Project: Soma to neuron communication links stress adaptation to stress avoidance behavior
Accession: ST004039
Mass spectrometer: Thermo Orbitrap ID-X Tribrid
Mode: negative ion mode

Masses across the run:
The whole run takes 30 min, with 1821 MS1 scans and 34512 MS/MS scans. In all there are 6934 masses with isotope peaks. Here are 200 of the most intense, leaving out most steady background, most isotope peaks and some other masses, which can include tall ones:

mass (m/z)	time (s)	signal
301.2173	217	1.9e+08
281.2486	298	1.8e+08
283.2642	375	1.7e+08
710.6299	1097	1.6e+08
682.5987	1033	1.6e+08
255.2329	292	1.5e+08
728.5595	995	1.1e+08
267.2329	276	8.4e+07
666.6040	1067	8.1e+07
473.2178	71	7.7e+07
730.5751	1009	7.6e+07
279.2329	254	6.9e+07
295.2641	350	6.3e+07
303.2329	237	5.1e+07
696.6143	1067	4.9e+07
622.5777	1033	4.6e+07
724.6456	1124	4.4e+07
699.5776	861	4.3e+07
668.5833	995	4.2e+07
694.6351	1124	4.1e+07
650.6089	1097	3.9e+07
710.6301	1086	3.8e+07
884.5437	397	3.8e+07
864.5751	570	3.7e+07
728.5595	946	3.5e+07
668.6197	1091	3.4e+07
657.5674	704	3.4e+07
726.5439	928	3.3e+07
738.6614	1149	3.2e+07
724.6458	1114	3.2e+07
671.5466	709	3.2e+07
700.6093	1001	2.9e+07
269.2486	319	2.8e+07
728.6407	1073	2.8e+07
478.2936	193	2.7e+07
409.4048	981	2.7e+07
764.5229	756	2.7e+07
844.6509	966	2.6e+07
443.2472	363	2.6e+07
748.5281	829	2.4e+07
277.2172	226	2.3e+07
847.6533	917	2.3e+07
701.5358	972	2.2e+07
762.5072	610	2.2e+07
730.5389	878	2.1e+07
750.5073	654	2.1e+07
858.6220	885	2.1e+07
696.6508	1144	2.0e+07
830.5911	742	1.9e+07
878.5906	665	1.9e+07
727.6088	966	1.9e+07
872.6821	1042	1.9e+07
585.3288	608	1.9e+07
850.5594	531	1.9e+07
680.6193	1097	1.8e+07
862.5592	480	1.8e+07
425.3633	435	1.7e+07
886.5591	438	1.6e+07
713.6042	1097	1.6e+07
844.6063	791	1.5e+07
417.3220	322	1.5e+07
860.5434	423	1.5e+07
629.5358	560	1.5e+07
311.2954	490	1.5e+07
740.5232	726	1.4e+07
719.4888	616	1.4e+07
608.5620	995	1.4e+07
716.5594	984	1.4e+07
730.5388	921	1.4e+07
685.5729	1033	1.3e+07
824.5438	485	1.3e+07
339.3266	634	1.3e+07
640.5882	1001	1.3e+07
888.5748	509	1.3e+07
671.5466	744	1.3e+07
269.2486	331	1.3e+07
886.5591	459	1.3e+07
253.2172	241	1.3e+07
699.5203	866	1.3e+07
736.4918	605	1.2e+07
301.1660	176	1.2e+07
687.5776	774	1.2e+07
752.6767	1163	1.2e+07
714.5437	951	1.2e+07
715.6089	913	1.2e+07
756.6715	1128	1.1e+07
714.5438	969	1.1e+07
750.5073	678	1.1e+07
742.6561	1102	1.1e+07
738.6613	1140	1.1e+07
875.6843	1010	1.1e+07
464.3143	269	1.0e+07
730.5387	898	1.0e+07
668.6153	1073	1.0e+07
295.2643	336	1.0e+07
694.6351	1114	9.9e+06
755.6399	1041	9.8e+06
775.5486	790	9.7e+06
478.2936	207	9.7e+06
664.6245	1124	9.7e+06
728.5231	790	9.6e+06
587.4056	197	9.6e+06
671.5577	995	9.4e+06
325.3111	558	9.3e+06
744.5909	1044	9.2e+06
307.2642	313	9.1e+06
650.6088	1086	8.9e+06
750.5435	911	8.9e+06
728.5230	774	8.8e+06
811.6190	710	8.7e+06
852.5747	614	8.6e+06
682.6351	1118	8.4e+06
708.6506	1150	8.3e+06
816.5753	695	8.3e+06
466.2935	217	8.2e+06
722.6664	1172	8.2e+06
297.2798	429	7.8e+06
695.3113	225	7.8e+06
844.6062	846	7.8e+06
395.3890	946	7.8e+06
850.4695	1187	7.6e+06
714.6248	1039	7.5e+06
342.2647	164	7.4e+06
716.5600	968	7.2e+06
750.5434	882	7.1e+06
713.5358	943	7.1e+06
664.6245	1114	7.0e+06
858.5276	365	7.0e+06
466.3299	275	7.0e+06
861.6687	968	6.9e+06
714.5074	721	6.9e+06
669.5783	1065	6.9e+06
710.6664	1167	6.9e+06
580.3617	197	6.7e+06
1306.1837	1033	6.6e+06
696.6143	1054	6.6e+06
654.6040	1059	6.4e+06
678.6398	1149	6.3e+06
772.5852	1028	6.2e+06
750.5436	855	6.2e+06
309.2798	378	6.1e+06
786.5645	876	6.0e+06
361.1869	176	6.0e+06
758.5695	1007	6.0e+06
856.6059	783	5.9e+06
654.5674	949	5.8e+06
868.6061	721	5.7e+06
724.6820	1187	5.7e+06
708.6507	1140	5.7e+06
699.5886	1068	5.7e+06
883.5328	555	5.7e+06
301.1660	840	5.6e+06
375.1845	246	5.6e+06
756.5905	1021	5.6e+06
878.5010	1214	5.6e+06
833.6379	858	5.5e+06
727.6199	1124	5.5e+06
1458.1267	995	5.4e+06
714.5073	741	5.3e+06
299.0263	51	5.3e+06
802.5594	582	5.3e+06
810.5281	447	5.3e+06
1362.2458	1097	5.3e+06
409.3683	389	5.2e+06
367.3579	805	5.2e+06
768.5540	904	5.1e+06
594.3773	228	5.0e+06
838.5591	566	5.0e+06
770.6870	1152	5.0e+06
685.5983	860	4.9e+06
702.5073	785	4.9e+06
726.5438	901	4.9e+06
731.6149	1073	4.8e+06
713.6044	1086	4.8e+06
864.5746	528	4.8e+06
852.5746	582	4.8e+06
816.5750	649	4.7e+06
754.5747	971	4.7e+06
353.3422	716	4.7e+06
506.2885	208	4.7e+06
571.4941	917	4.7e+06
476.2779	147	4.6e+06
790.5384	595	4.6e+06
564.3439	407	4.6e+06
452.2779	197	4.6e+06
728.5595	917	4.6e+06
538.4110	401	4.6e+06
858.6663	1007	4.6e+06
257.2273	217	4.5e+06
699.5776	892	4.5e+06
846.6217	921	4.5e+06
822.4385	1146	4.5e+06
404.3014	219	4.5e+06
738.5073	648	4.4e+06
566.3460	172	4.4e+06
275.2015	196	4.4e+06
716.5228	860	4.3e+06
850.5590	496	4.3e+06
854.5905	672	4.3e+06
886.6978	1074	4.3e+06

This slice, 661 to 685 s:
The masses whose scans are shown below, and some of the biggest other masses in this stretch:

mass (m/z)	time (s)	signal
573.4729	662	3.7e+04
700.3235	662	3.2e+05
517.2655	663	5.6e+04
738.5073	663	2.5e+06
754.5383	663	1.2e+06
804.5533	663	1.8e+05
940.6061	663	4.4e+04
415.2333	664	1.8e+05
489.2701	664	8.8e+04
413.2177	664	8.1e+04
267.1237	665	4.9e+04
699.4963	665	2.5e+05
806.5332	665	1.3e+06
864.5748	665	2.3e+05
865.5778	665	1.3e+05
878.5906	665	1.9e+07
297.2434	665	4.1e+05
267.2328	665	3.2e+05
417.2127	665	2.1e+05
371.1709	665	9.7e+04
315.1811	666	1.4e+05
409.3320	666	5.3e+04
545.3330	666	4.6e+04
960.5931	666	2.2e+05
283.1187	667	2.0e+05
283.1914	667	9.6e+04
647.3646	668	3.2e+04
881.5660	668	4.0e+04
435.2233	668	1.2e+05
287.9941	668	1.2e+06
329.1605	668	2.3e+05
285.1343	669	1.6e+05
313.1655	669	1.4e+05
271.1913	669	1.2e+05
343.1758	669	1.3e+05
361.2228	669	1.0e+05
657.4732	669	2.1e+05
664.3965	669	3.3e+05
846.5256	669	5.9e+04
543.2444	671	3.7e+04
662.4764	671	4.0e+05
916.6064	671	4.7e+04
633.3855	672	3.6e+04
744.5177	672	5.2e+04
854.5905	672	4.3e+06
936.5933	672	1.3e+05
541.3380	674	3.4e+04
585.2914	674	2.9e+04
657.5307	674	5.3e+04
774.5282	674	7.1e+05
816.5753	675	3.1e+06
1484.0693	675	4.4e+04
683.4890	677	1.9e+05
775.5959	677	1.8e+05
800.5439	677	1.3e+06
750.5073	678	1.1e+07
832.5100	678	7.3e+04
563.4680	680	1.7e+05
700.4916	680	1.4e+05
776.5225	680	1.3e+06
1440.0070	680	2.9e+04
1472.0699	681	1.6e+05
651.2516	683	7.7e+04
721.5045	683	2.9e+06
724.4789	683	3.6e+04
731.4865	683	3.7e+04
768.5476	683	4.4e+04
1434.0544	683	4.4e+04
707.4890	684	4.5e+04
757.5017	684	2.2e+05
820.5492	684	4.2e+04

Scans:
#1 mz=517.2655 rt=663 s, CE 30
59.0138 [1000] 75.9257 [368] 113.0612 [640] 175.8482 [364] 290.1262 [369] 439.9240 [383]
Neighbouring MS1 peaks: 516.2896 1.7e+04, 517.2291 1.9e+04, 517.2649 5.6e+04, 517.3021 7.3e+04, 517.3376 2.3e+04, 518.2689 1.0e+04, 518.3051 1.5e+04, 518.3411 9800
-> Best ion formula, uncertain: C25H41O11-. A better scan would help confirm this. The spectrum may be mixed.
Peak formulas, by exact mass: 113.0612 C6H9O2- | 59.0138 C2H3O2-

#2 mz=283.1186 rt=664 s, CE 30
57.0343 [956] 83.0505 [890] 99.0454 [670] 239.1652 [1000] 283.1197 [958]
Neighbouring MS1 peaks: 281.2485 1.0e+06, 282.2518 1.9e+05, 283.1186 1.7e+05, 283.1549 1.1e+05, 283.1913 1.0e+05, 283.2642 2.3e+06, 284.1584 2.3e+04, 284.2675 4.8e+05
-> The ion is C14H19O6-. A better scan would help confirm this. The spectrum may be mixed.
Peak formulas, by exact mass: 283.1197 precursor | 99.0454 C5H7O2- | 83.0505 C5H7O- | 57.0343 C3H5O-

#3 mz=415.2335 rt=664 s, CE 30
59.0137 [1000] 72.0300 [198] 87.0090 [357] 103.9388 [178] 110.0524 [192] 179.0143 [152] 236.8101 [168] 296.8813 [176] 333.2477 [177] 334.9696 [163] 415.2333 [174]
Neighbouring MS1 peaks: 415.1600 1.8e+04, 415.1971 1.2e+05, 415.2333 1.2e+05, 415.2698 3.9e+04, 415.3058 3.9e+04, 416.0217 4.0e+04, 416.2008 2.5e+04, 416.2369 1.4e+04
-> The ion is C21H35O8-. A better scan would help confirm this. The spectrum may be mixed.
Peak formulas, by exact mass: 415.2333 precursor | 87.0090 C3H3O3- | 59.0137 C2H3O2-

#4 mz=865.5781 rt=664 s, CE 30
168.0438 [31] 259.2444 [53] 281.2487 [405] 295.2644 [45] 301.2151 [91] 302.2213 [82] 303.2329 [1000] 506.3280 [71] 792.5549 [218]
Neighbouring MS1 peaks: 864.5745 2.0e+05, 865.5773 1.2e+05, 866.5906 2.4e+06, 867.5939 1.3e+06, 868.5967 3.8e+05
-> Best ion formula, uncertain: C48H83NO10P-.

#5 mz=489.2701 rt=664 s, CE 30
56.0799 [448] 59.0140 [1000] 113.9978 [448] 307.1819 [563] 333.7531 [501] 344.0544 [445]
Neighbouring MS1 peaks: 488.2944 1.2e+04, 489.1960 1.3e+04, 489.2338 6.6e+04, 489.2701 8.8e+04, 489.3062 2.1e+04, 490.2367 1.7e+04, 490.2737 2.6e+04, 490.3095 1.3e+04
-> Best ion formula, uncertain: C24H41O10-. This ion alone may not settle the call. Much of the strong signal is not assigned to this ion. The spectrum may be mixed.

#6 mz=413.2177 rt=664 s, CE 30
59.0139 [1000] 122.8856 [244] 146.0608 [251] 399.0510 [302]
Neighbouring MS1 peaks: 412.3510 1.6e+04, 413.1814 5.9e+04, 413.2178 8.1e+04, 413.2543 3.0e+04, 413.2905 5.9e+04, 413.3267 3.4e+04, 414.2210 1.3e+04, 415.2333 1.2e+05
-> Best ion formula, uncertain: C21H33O8-. The spectrum may be mixed.
Peak formulas, by exact mass: 59.0139 C2H3O2-

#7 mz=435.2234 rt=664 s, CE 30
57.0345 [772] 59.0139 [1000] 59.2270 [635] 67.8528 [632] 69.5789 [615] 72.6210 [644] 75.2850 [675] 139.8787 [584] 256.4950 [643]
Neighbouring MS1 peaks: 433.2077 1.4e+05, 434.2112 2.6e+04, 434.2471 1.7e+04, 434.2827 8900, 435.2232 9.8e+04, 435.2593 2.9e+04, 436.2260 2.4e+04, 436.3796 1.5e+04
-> Best ion formula, uncertain: C20H35O10-. A better scan would help confirm this. Much of the strong signal is not assigned to this ion.

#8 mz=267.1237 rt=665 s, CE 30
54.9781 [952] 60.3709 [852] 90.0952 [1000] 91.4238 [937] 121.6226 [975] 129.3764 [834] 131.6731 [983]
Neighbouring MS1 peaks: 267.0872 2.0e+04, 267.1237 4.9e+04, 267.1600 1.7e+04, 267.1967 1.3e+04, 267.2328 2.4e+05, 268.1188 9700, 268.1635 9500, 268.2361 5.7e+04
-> Best ion formula, uncertain: C14H19O5-. This ion alone may not settle the call. The spectrum may be mixed.

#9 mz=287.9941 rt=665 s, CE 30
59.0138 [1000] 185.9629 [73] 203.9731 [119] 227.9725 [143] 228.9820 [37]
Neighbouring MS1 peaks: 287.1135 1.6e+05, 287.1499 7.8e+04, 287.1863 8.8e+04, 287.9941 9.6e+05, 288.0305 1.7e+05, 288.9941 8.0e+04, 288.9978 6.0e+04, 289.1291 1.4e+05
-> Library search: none. Ranked ion formulas (unconfirmed): C8H8N3O5P2- 0.62. The first would be C8H9N3O5P2 as [M-H]-. Under C8H8N3O5P2-: fragments: 227.9725 C6H4N3O3P2-, 203.9731 C4H4N3O3P2-, 59.0138 C2H3O2-. Neutral losses: C2H4O2 to 227.9725.

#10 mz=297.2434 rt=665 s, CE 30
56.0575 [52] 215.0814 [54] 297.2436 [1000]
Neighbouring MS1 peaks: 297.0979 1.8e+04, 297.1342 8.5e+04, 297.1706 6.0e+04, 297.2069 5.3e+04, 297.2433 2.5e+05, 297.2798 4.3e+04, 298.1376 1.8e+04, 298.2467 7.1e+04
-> Best ion formula, uncertain: C18H33O3-. A better scan would help confirm this. The spectrum may be mixed.

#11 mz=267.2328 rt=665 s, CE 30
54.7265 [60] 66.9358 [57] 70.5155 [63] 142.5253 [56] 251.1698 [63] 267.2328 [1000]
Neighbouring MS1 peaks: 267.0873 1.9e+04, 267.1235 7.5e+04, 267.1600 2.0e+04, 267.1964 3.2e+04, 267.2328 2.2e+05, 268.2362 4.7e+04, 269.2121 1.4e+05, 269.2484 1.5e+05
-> Best ion formula, uncertain: C17H31O2-. A better scan would help confirm this.

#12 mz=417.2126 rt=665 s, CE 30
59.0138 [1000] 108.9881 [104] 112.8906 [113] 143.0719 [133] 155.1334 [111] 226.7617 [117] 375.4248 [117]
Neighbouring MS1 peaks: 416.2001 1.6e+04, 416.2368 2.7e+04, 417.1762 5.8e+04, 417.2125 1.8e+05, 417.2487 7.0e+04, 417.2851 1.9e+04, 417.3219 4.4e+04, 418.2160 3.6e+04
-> Best ion formula, uncertain: C20H33O9-. The spectrum may be mixed.
Peak formulas, by exact mass: 143.0719 C7H11O3- | 59.0138 C2H3O2-

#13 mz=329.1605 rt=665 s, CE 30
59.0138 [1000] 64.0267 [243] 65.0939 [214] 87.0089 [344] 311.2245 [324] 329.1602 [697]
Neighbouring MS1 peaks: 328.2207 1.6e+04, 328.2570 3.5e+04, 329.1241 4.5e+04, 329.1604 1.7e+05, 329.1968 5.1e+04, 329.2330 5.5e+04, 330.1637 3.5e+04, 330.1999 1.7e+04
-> Best ion formula, uncertain: C16H25O7-.
Peak formulas, by exact mass: 329.1602 precursor | 87.0089 C3H3O3- | 59.0138 C2H3O2-

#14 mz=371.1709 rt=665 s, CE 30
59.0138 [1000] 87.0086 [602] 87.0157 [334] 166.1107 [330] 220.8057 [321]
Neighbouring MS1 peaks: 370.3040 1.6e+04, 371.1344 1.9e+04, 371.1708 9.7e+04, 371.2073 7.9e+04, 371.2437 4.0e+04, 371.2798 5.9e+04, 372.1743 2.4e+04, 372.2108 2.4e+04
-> Best ion formula, uncertain: C18H27O8-. The spectrum may be mixed.
Peak formulas, by exact mass: 87.0086 C3H3O3- | 59.0138 C2H3O2-

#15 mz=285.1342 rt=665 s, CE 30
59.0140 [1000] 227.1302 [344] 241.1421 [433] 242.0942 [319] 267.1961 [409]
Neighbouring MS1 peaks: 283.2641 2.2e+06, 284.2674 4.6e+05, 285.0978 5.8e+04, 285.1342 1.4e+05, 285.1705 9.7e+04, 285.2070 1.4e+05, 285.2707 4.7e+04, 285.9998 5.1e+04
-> The ion is C14H21O6-. The spectrum may be mixed.

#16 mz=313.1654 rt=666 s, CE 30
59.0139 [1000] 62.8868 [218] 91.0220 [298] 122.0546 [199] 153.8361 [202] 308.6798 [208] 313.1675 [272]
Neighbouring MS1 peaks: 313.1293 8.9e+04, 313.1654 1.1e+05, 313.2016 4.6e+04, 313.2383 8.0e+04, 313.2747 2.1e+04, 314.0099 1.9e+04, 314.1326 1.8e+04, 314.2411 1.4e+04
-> The ion is C16H25O6-. A better scan would help confirm this. The spectrum may be mixed.

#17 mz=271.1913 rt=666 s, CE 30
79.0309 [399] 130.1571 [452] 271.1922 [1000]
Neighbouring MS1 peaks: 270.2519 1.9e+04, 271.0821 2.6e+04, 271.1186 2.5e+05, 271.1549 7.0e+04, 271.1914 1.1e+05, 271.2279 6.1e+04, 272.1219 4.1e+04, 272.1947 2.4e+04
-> The ion is C15H27O4-. A better scan would help confirm this. The spectrum may be mixed.

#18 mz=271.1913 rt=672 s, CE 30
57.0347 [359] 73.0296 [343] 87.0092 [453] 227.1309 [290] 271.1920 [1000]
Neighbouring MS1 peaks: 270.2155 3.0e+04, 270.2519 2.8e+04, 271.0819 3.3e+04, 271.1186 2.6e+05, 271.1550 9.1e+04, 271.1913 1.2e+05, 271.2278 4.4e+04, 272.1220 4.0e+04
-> The ion is C15H27O4-.
Peak formulas, by exact mass: 271.1920 precursor | 87.0092 C3H3O3- | 73.0296 C3H5O2- | 57.0347 C3H5O-

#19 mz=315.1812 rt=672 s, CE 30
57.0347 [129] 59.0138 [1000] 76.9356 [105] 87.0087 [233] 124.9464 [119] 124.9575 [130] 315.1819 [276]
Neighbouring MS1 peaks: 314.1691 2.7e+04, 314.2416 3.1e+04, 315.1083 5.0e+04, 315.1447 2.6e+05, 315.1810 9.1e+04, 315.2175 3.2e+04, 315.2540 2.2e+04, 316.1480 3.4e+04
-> The ion is C16H27O6-.
Peak formulas, by exact mass: 315.1819 precursor | 87.0087 C3H3O3- | 59.0138 C2H3O2- | 57.0347 C3H5O-

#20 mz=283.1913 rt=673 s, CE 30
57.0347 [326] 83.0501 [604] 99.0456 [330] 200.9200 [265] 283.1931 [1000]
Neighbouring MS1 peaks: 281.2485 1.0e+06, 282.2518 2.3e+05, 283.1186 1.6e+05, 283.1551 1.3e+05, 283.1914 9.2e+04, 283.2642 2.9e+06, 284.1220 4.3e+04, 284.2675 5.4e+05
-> The ion is C16H27O4-.
Peak formulas, by exact mass: 283.1931 precursor | 99.0456 C5H7O2- | 83.0501 C5H7O- | 57.0347 C3H5O-

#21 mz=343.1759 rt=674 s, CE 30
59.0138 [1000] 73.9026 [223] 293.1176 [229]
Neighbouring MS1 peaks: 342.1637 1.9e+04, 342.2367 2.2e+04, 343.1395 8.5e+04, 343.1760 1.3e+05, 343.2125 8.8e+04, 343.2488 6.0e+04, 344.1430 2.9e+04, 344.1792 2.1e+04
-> The ion is C17H27O7-.
Peak formulas, by exact mass: 59.0138 C2H3O2-

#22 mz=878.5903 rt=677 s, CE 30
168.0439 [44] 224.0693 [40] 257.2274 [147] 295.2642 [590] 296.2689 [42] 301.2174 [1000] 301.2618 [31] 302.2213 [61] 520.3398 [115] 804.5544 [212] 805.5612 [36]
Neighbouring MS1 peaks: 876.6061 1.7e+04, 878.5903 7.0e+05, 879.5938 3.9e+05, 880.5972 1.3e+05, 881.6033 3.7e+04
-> [M+CH3COO]- of PC 19:1_20:5, C47H82NO8P (rule-based lipid annotation).
Peak formulas, by exact mass: 804.5544 C46H79NO8P- loss of C3H6O2 | 520.3398 C26H51NO7P- | 301.2174 C20H29O2- | 295.2642 C19H35O2- | 257.2274 C19H29- | 168.0439 C4H11NO4P-

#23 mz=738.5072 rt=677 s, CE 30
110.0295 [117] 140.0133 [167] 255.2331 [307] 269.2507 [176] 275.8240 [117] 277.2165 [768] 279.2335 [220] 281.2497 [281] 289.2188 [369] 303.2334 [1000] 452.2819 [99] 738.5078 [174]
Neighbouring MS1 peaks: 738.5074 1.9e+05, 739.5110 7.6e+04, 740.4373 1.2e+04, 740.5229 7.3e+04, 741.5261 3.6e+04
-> phosphatidylethanolamine; PE 36:4; C41H74NO8P; [M-H]-.
Peak formulas, by exact mass: 738.5078 precursor | 303.2334 C20H31O2- | 279.2335 C18H31O2- | 277.2165 C18H29O2- | 255.2331 C16H31O2-

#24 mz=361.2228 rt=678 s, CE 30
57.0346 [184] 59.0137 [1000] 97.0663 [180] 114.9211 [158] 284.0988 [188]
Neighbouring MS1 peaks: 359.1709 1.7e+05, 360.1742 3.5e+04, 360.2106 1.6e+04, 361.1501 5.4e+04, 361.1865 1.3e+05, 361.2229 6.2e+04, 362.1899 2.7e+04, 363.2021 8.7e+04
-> The ion is C18H33O7-.
Peak formulas, by exact mass: 97.0663 C6H9O- | 59.0137 C2H3O2- | 57.0346 C3H5O-

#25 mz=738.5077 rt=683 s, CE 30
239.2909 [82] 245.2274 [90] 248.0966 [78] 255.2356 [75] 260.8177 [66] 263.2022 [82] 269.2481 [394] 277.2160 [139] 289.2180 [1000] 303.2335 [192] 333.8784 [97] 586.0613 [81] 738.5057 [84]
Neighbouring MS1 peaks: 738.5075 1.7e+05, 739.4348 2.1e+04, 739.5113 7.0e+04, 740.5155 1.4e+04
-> C41H73NO8P-; most likely C41H74NO8P as [M-H]-. No structure assigned.
Peak formulas, by exact mass: 738.5057 precursor | 303.2335 C20H31O2- | 289.2180 C19H29O2- | 269.2481 C17H33O2- | 263.2022 C17H27O2- | 245.2274 C18H29-

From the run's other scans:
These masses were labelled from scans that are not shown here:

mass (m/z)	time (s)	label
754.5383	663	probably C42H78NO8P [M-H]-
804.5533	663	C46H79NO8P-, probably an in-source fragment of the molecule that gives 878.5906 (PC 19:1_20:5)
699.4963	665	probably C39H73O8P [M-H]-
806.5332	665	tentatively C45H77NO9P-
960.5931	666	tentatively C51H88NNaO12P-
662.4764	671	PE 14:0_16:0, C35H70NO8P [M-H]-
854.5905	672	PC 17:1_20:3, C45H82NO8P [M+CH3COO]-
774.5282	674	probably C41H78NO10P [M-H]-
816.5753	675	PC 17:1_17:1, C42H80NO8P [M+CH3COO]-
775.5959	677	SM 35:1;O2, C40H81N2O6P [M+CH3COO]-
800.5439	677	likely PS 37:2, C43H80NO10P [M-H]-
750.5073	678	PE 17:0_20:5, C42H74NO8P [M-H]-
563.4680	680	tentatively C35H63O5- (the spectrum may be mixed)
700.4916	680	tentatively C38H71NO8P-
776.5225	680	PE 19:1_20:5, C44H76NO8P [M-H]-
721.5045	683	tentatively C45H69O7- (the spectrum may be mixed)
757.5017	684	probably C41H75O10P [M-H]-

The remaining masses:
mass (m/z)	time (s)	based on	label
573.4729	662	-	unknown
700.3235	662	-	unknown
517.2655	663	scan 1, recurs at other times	tentatively C25H41O11- (the spectrum may be mixed) (perhaps background, or a peak's tail)
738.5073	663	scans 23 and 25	PE 36:4, C41H74NO8P [M-H]-
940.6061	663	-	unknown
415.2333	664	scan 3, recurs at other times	probably C21H35O8- (the spectrum may be mixed) (perhaps background, or a peak's tail)
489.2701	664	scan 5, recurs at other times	tentatively C24H41O10- (the spectrum may be mixed) (perhaps background, or a peak's tail)
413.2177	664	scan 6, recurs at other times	tentatively C21H33O8- (the spectrum may be mixed) (perhaps background, or a peak's tail)
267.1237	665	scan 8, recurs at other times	tentatively C14H19O5- (the spectrum may be mixed) (perhaps background, or a peak's tail)
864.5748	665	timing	probably [M+HCOO]- of the molecule that gives 878.5906 (PC 19:1_20:5)
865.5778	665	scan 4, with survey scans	probably an isotope peak of 864.5748
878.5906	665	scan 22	PC 19:1_20:5, C47H82NO8P [M+CH3COO]-
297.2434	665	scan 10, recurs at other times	tentatively C18H33O3- (the spectrum may be mixed) (perhaps background, or a peak's tail)
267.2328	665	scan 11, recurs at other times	tentatively C17H31O2- (perhaps background, or a peak's tail)
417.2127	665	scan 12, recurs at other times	tentatively C20H33O9- (the spectrum may be mixed) (perhaps background, or a peak's tail)
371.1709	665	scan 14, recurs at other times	tentatively C18H27O8- (the spectrum may be mixed) (perhaps background, or a peak's tail)
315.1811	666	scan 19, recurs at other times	C16H27O6- (perhaps background, or a peak's tail)
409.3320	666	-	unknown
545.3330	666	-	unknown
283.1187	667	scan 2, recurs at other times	probably C14H19O6- (the spectrum may be mixed) (perhaps background, or a peak's tail)
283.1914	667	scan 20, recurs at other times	C16H27O4- (perhaps background, or a peak's tail)
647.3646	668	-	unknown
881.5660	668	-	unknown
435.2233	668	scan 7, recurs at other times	tentatively C20H35O10- (the spectrum may be mixed) (perhaps background, or a peak's tail)
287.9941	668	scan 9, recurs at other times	unknown (perhaps background, or a peak's tail)
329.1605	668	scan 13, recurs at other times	tentatively C16H25O7- (perhaps background, or a peak's tail)
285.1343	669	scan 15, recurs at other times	probably C14H21O6- (the spectrum may be mixed) (perhaps background, or a peak's tail)
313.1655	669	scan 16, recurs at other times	probably C16H25O6- (the spectrum may be mixed) (perhaps background, or a peak's tail)
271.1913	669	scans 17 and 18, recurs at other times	probably C15H27O4- (the spectrum may be mixed) (perhaps background, or a peak's tail)
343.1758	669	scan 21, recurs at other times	C17H27O7- (perhaps background, or a peak's tail)
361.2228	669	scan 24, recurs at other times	C18H33O7- (perhaps background, or a peak's tail)
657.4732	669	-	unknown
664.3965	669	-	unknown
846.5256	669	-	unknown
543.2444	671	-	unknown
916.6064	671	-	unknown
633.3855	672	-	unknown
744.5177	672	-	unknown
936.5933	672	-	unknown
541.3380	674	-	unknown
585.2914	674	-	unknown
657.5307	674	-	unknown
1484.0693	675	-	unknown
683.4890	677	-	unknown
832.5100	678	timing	probably [M-H+CH3COONa]- of the molecule that gives 750.5073 (PE 17:0_20:5)
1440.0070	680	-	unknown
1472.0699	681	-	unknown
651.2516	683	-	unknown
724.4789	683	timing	probably [M+NO3]- of the molecule that gives 721.5045 (tentatively C43H66O5)
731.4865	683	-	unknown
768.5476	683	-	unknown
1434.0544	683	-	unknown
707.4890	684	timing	probably [M+HCOO]- of the molecule that gives 721.5045 (tentatively C43H66O5)
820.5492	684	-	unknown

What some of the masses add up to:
- At 665 s, 3 masses probably come from one molecule, PC 19:1_20:5 (C47H82NO8P): 878.5906 [M+CH3COO]-, 864.5748 [M+HCOO]- and 804.5533 fragment.
- At 678 s, 2 masses probably come from one molecule, PE 17:0_20:5 (C42H74NO8P): 750.5073 [M-H]- and 832.5100 [M-H+CH3COONa]-.
- At 683 s, 3 masses probably come from one molecule, C43H66O5: 721.5045 [M+CH3COO]-, 707.4890 [M+HCOO]- and 724.4789 [M+NO3]-.